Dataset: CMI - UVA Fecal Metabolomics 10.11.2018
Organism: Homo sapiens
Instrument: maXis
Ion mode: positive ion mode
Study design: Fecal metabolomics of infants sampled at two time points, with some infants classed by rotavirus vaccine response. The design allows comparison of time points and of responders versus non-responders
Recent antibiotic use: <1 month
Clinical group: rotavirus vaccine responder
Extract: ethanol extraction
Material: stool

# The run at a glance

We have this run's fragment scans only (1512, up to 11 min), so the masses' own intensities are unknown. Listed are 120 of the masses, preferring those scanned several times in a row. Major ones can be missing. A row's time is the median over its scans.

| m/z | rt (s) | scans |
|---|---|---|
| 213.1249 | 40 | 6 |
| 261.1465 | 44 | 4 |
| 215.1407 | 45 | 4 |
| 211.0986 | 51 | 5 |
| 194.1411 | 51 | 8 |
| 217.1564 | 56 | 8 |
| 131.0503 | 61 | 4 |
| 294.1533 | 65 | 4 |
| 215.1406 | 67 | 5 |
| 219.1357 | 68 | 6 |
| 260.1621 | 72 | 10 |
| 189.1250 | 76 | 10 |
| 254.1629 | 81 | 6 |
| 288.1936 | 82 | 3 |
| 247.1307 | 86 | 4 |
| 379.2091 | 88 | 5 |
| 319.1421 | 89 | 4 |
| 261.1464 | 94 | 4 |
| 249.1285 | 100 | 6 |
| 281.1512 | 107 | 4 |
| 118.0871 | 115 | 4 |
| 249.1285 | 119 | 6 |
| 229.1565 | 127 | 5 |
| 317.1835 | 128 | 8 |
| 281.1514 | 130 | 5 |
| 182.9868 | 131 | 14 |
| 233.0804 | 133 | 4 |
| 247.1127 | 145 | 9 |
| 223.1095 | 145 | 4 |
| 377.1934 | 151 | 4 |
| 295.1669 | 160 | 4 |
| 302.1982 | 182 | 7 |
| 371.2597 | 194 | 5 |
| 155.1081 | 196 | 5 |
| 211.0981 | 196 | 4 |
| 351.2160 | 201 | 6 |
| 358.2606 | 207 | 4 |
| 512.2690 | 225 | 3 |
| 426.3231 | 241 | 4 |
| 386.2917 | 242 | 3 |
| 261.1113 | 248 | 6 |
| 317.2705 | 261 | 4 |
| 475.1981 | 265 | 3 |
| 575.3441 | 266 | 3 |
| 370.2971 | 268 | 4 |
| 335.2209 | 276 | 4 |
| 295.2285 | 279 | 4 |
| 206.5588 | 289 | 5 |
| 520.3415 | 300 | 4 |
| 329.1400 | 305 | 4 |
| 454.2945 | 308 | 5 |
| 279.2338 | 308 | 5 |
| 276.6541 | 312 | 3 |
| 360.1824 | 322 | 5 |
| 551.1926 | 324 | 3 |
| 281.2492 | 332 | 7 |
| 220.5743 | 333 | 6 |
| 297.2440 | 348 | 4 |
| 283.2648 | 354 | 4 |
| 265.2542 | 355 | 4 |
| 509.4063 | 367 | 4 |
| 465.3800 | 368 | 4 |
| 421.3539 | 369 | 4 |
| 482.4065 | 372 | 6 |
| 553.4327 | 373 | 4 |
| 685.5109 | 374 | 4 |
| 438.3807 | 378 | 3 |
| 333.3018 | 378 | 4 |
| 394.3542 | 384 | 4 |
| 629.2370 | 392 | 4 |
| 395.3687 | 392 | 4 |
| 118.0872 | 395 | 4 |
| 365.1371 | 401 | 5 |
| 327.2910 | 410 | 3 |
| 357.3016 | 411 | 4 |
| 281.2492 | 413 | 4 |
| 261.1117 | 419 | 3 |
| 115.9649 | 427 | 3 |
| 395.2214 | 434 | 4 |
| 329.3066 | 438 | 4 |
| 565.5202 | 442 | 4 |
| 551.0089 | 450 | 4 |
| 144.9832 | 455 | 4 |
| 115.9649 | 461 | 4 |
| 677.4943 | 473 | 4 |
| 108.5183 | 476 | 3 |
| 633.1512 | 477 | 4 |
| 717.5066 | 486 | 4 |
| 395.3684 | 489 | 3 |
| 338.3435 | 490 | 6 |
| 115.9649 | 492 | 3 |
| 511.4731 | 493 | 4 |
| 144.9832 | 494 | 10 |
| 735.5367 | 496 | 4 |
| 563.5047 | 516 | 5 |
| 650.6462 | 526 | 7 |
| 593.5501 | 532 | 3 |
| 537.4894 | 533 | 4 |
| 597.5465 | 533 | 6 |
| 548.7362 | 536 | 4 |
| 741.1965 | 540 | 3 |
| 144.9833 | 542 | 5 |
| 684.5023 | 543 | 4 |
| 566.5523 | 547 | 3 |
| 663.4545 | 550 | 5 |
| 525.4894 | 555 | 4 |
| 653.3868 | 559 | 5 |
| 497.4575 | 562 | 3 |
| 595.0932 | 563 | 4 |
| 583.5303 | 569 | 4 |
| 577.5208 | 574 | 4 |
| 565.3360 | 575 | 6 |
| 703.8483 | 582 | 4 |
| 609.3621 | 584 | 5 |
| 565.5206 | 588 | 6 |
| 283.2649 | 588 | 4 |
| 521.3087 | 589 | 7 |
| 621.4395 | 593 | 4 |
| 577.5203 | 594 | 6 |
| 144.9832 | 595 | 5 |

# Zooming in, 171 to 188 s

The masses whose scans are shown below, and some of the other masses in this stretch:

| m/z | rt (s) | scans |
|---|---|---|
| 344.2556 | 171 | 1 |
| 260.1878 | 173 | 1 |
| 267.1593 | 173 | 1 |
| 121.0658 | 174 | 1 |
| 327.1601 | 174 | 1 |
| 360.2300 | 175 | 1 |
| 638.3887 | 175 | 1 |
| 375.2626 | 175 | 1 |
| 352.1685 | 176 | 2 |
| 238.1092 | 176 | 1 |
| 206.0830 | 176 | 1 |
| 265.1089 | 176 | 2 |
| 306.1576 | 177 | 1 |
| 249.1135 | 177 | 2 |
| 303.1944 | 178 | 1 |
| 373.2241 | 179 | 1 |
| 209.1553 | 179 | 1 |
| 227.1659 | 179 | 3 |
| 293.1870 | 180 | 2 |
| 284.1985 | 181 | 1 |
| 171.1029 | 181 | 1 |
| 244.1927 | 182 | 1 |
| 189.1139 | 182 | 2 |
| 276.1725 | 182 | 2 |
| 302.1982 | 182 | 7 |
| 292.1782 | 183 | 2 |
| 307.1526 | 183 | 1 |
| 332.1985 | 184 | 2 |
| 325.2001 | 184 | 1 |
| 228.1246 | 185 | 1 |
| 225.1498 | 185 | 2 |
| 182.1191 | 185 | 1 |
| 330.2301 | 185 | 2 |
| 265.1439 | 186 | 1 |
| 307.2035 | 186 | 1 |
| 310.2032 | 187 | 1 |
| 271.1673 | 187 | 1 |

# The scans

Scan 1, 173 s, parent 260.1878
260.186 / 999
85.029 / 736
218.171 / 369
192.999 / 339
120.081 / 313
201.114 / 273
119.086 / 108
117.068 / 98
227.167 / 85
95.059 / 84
Composition C13H26NO4+; not identified further. This scan alone may not settle the call.
Annotated peaks:
- 85.029 C4H5O2+
- 119.086 C9H11+
- 120.081 C8H10N+
- 201.114 C10H17O4+
- 260.186 C13H26NO4+ precursor

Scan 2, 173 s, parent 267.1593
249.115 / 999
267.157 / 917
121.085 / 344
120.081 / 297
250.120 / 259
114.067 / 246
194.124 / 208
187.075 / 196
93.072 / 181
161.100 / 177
No confident formula. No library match.

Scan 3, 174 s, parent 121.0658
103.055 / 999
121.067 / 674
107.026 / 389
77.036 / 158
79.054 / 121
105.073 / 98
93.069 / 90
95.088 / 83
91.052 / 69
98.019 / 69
Composition C8H9O+; not identified further.
Annotated peaks:
- 79.054 C6H7+
- 103.055 C8H7+
- 121.067 C8H9O+ precursor

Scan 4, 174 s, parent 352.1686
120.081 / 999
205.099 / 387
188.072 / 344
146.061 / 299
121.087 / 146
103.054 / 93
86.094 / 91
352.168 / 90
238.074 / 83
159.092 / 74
[M+H]+ of C20H21N3O3. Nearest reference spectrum H-phe-trp-oh, NC(Cc1ccccc1)C(=O)NC(Cc1c[nH]c2ccccc12)C(=O)O; the fit is partial, so an isomer is as likely.
Annotated peaks:
- 103.054 C8H7+
- 120.081 C8H10N+
- 146.061 C9H8NO+
- 188.072 C11H10NO2+
- 205.099 C11H13N2O2+
- 352.168 C20H22N3O3+ precursor

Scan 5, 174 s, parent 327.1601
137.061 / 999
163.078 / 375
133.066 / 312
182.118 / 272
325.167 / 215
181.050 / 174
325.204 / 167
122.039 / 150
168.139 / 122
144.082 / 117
Composition C20H23O4+; not identified further.
Annotated peaks:
- 133.066 C9H9O+
- 137.061 C8H9O2+
- 181.050 C9H9O4+
Chance of each structure for C20H26O6 [M+H-2H2O]+:
- Secoisolariciresinol, COc1cc(CC(CO)C(CO)Cc2ccc(O)c(OC)c2)ccc1O, p=17%
- Tetrahydrodehydrodiconiferyl alcohol, COc1cc(CC(CO)c2cc(CCCO)cc(OC)c2O)ccc1O, p=3%
- other, p=80%

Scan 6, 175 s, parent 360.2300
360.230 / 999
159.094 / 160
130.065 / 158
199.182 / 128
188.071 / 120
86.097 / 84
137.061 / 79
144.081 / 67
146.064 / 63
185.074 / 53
Tentative composition C20H30N3O3+.

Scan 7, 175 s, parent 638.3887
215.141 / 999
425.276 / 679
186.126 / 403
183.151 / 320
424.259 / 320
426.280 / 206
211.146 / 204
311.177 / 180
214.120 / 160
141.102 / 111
C30H52N7O8+; most likely C30H51N7O8 as [M+H]+. No structure assigned.
Annotated peaks:
- 183.151 C10H19N2O+
- 211.146 C11H19N2O2+
- 214.120 C9H16N3O3+
- 215.141 C10H19N2O3+
- 311.177 C19H23N2O2+
- 424.259 C20H34N5O5+

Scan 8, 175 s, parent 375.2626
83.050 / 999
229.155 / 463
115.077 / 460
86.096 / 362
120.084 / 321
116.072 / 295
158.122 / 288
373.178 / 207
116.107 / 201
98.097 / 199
Low-mass fragments fit 116.072 C5H10NO2+, 98.097 C6H12N+, 86.096 C5H12N+. No confident formula. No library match.

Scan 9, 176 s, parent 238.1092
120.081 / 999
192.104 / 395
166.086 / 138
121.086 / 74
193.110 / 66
[M+H]+ of C12H15NO4; best candidate, uncertain: N-lactoyl-phenylalanine, CC(O)C(=O)NC(Cc1ccccc1)C(=O)O.
Annotated peaks:
- 120.081 C8H10N+
- 166.086 C9H12NO2+
- 192.104 C11H14NO2+
Chance of each structure for C12H15NO4 [M+H]+:
- N-lactoyl-phenylalanine, CC(O)C(=O)NC(Cc1ccccc1)C(=O)O, p=59%
- 3-hydroxypropionyl phenylalanine, O=C(CCO)NC(Cc1ccccc1)C(=O)O, p=7%
- other, p=34%

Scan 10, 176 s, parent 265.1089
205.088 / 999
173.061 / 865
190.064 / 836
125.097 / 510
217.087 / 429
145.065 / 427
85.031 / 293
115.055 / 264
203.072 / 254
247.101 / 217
Composition C14H17O5+; not identified further.
Annotated peaks:
- 115.055 C9H7+
- 125.097 C8H13O+
- 145.065 C10H9O+
- 173.061 C11H9O2+
- 190.064 C11H10O3+•
- 203.072 C12H11O3+
- 205.088 C12H13O3+
- 217.087 C13H13O3+

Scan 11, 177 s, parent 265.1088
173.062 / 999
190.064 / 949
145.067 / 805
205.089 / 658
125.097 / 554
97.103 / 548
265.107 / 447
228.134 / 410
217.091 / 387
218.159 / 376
Mass differences fit C2H4O2 to 205.089. Low-mass fragments fit 97.103 C7H13+. No confident formula. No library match.

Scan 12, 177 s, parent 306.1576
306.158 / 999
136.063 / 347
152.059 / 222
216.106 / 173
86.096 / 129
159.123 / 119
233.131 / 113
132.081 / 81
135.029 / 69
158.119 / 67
C14H20N5O3+; most likely C14H19N5O3 as [M+H]+. No structure assigned. This scan alone may not settle the call.
Annotated peaks:
- 86.096 C5H12N+
- 132.081 C9H10N+
- 136.063 C5H6N5+
- 152.059 C7H8N2O2+•
- 158.119 C8H16NO2+
- 233.131 C13H17N2O2+
- 306.158 C14H20N5O3+ precursor

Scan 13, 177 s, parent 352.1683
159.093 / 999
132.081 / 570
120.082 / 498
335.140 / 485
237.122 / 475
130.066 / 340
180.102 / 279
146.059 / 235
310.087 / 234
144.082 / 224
Likely Trp-Phe, NC(Cc1c[nH]c2ccccc12)C(=O)NC(Cc1ccccc1)C(=O)O or a close isomer (C20H21N3O3, [M+H]+).
Annotated peaks:
- 120.082 C8H10N+
- 130.066 C9H8N+
- 132.081 C9H10N+
- 144.082 C10H10N+
- 159.093 C10H11N2+
- 180.102 C10H14NO2+
- 335.140 C20H19N2O3+
Chance of each structure for C20H21N3O3 [M+H]+:
- Trp-Phe, NC(Cc1c[nH]c2ccccc12)C(=O)NC(Cc1ccccc1)C(=O)O, p=43%
- H-phe-trp-oh, NC(Cc1ccccc1)C(=O)NC(Cc1c[nH]c2ccccc12)C(=O)O, p=14%
- other, p=43%

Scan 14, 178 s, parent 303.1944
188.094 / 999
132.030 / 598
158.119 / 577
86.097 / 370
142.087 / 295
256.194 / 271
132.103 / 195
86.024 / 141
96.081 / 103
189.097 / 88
Low-mass fragments fit 96.081 C6H10N+, 86.097 C5H12N+, 86.024 C3H4NO2+. No confident formula. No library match.

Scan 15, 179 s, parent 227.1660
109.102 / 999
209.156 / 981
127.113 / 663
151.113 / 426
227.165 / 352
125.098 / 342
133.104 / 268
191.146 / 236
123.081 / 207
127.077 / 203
C13H23O3+; most likely C13H22O3 as [M+H]+. No structure assigned.
Annotated peaks:
- 109.102 C8H13+
- 123.081 C8H11O+
- 125.098 C8H13O+
- 127.077 C7H11O2+
- 127.113 C8H15O+
- 151.113 C10H15O+
- 209.156 C13H21O2+
- 227.165 C13H23O3+ precursor

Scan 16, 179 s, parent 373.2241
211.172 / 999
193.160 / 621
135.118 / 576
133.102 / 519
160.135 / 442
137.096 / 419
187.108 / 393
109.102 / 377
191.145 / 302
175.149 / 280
Mass differences fit C6H10O5 to 211.172, C6H12O6 to 193.160. Low-mass fragments fit 160.135 C8H18NO2+, 135.118 C10H15+, 133.102 C10H13+, 109.102 C8H13+. No confident formula. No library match.

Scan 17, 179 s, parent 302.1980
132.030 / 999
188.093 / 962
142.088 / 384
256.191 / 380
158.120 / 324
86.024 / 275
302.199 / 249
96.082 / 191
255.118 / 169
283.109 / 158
C15H28NO5+; most likely C15H27NO5 as [M+H]+. No structure assigned. Likely class: Carboxylic acids and derivatives.
Annotated peaks:
- 86.024 C3H4NO2+
- 96.082 C6H10N+
- 132.030 C4H6NO4+
- 142.088 C7H12NO2+
- 188.093 C8H14NO4+
- 256.191 C14H26NO3+
- 302.199 C15H28NO5+ precursor

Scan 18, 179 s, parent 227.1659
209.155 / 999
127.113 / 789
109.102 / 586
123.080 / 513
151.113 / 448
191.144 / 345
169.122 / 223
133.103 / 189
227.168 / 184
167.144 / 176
C13H23O3+; most likely C13H22O3 as [M+H]+. No structure assigned.
Annotated peaks:
- 109.102 C8H13+
- 123.080 C8H11O+
- 127.113 C8H15O+
- 133.103 C10H13+
- 151.113 C10H15O+
- 167.144 C11H19O+
- 169.122 C10H17O2+
- 191.144 C13H19O+
- 209.155 C13H21O2+
- 227.168 C13H23O3+ precursor

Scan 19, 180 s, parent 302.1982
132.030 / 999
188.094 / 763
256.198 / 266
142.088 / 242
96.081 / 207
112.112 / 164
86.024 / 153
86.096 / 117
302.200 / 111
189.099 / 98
C15H28NO5+; most likely C15H27NO5 as [M+H]+. No structure assigned. Likely class: Carboxylic acids and derivatives.
Annotated peaks:
- 86.024 C3H4NO2+
- 86.096 C5H12N+
- 96.081 C6H10N+
- 112.112 C7H14N+
- 132.030 C4H6NO4+
- 142.088 C7H12NO2+
- 188.094 C8H14NO4+

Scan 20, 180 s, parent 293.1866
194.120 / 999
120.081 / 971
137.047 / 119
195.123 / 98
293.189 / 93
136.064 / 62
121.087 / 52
Likely CCOC(=O)C(Cc1ccccc1)NC(=O)C(N)C(C)C or a close isomer (C16H24N2O3, [M+H]+). Likely class: Carboxylic acids and derivatives.
Annotated peaks:
- 120.081 C8H10N+
- 137.047 C7H7NO2+•
- 194.120 C11H16NO2+
- 293.189 C16H25N2O3+ precursor

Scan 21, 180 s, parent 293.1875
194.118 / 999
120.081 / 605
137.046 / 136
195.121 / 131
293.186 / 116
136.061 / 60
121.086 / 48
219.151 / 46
C16H25N2O3+; most likely C16H24N2O3 as [M+H]+. No structure assigned. Likely class: Carboxylic acids and derivatives.
Annotated peaks:
- 120.081 C8H10N+
- 194.118 C11H16NO2+
- 219.151 C13H19N2O+
- 293.186 C16H25N2O3+ precursor

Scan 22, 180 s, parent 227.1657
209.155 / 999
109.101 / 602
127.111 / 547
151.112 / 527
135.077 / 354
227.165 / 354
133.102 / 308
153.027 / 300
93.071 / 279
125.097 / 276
Composition C13H23O3+; not identified further.

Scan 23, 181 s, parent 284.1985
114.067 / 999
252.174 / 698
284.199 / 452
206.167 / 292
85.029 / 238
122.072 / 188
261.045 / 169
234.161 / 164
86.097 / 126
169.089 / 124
C14H26N3O3+; most likely C14H25N3O3 as [M+H]+. No structure assigned. This scan alone may not settle the call.
Annotated peaks:
- 85.029 C4H5O2+
- 86.097 C5H12N+
- 114.067 C4H8N3O+
- 122.072 C6H8N3+
- 206.167 C12H20N3+
- 234.161 C13H20N3O+
- 252.174 C13H22N3O2+
- 284.199 C14H26N3O3+ precursor

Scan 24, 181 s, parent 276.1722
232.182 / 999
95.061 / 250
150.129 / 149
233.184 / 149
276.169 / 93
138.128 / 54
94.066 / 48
Composition C15H22N3O2+; not identified further.
Annotated peaks:
- 94.066 C6H8N+
- 95.061 C5H7N2+
- 138.128 C9H16N+
- 150.129 C10H16N+
- 232.182 C14H22N3+
Chance of each structure for C15H21N3O2 [M+H]+:
- CCCCCc1cccn1C(Cc1cnc[nH]1)C(=O)O (in silico), p=12%
- other, p=88%

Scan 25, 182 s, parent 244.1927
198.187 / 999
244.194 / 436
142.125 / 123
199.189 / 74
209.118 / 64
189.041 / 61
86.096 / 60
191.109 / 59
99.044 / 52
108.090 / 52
C13H26NO3+; most likely C13H25NO3 as [M+H]+. No structure assigned. Likely class: Carboxylic acids and derivatives.
Annotated peaks:
- 99.044 C5H7O2+
- 198.187 C12H24NO+
- 244.194 C13H26NO3+ precursor

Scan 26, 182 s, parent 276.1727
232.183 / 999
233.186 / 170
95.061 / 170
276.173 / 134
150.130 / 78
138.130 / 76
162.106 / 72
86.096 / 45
Composition C15H22N3O2+; not identified further.
Annotated peaks:
- 95.061 C5H7N2+
- 150.130 C10H16N+
- 232.183 C14H22N3+
- 276.173 C15H22N3O2+ precursor
Chance of each structure for C15H21N3O2 [M+H]+:
- CCCCCc1cccn1C(Cc1cnc[nH]1)C(=O)O (in silico), p=12%
- other, p=88%

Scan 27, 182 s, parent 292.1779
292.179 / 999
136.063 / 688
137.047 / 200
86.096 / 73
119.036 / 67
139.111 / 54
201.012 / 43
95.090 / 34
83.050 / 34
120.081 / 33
Low-mass fragments fit 86.096 C5H12N+. No confident formula. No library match.

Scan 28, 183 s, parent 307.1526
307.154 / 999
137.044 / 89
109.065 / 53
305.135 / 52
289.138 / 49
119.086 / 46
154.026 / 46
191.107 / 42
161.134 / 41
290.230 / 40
Tentative composition C15H24NaO5+.

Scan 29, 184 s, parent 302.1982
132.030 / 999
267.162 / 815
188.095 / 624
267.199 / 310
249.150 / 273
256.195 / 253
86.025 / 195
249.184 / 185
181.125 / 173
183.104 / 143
Composition C15H28NO5+; not identified further.
Annotated peaks:
- 183.104 C10H15O3+
- 249.150 C15H21O3+
- 267.162 C15H23O4+

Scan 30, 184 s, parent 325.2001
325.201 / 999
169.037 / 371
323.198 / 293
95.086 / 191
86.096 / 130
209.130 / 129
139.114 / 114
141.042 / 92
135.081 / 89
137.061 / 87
Low-mass fragments fit 139.114 C9H15O+, 95.086 C7H11+, 86.096 C5H12N+. No confident formula. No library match.

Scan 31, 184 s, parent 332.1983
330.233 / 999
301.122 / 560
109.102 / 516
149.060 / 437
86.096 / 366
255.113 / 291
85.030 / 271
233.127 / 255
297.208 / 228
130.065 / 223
Tentative composition C18H26N3O3+. This scan alone may not settle the call.

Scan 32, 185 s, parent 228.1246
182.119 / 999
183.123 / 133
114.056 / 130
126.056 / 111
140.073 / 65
C11H18NO4+; most likely C11H17NO4 as [M+H]+. No structure assigned. Likely class: Carboxylic acids and derivatives.
Annotated peaks:
- 114.056 C5H8NO2+
- 126.056 C6H8NO2+
- 140.073 C7H10NO2+
- 182.119 C10H16NO2+
Chance of each structure for C11H17NO4 [M+H]+:
- 2-(2,6-dioxopiperidin-1-yl)-4-methylpentanoic acid, CC(C)CC(C(=O)O)N1C(=O)CCCC1=O, p=14%
- 2-(2,6-dioxopiperidin-1-yl)-3-methylpentanoic acid, CCC(C)C(C(=O)O)N1C(=O)CCCC1=O, p=14%
- 2-(2,6-dioxopiperidin-1-yl)hexanoic acid, CCCCC(C(=O)O)N1C(=O)CCCC1=O, p=8%
- other, p=64%

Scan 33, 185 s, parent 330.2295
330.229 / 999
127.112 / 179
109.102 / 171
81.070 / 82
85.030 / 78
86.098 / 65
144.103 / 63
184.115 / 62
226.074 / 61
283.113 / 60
CAR 10:1;O, C17H31NO5, [M+H]+; acylcarnitine by its class-specific fragments.
Annotated peaks:
- 81.070 C6H9+
- 86.098 C5H12N+
- 109.102 C8H13+
- 127.112 C8H15O+
- 144.103 C7H14NO2+
- 330.229 C17H32NO5+ precursor

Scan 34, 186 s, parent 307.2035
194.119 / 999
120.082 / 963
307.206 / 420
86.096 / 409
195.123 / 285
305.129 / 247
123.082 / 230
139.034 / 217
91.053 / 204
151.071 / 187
Low-mass fragments fit 120.082 C8H10N+, 86.096 C5H12N+. Formula candidates: C17H27N2O3+, score 0.35. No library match.

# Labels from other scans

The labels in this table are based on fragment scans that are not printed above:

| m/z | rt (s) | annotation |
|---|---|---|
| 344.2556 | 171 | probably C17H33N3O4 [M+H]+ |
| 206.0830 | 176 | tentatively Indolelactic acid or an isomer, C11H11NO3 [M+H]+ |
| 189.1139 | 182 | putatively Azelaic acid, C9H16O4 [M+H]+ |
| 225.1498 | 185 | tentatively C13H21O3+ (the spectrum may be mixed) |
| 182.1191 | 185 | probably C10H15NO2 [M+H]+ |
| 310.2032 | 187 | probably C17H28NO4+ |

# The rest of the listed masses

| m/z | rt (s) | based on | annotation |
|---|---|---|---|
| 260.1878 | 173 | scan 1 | probably C13H26NO4+ |
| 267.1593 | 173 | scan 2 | no label |
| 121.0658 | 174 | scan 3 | C8H9O+ |
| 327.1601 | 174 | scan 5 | C20H23O4+ |
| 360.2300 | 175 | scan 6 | tentatively C20H30N3O3+ |
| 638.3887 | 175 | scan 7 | probably C30H51N7O8 [M+H]+ |
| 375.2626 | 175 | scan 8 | no label |
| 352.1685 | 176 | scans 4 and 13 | likely Trp-Phe or an isomer, C20H21N3O3 [M+H]+ |
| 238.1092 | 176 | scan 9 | tentatively N-lactoyl-phenylalanine, C12H15NO4 [M+H]+ |
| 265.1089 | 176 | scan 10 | C14H17O5+ |
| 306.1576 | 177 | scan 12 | probably C14H19N5O3 [M+H]+ |
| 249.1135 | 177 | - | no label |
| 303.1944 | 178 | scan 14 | no label |
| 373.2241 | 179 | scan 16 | no label |
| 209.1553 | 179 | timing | probably [M+H-H2O]+ of the molecule that gives 227.1659 (C13H22O3) |
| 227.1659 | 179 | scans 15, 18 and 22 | probably C13H22O3 [M+H]+ |
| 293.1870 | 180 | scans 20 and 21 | likely CCOC(=O)C(Cc1ccccc1)NC(=O)C(N)C(C)C or an isomer, C16H24N2O3 [M+H]+ |
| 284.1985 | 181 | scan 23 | probably C14H25N3O3 [M+H]+ |
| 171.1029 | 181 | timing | probably [M+H-H2O]+ of the molecule that gives 189.1139 (putatively Azelaic acid) |
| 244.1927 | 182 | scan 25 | probably C13H25NO3 [M+H]+ |
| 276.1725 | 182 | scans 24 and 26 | C15H22N3O2+ |
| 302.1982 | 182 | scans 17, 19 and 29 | probably C15H27NO5 [M+H]+ |
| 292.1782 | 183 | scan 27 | no label |
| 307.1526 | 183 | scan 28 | tentatively C15H24NaO5+ |
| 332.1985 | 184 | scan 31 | tentatively C18H26N3O3+ |
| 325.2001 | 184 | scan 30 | no label |
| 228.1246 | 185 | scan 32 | probably C11H17NO4 [M+H]+ |
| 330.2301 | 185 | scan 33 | CAR 10:1;O, C17H31NO5 [M+H]+ |
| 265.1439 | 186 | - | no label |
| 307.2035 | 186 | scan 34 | no label |
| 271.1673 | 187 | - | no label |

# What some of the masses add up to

- At 179 s, 2 masses probably come from one molecule, C13H22O3: 227.1659 [M+H]+ and 209.1553 [M+H-H2O]+.
- At 182 s, 2 masses probably come from one molecule, putatively Azelaic acid (C9H16O4): 189.1139 [M+H]+ and 171.1029 [M+H-H2O]+.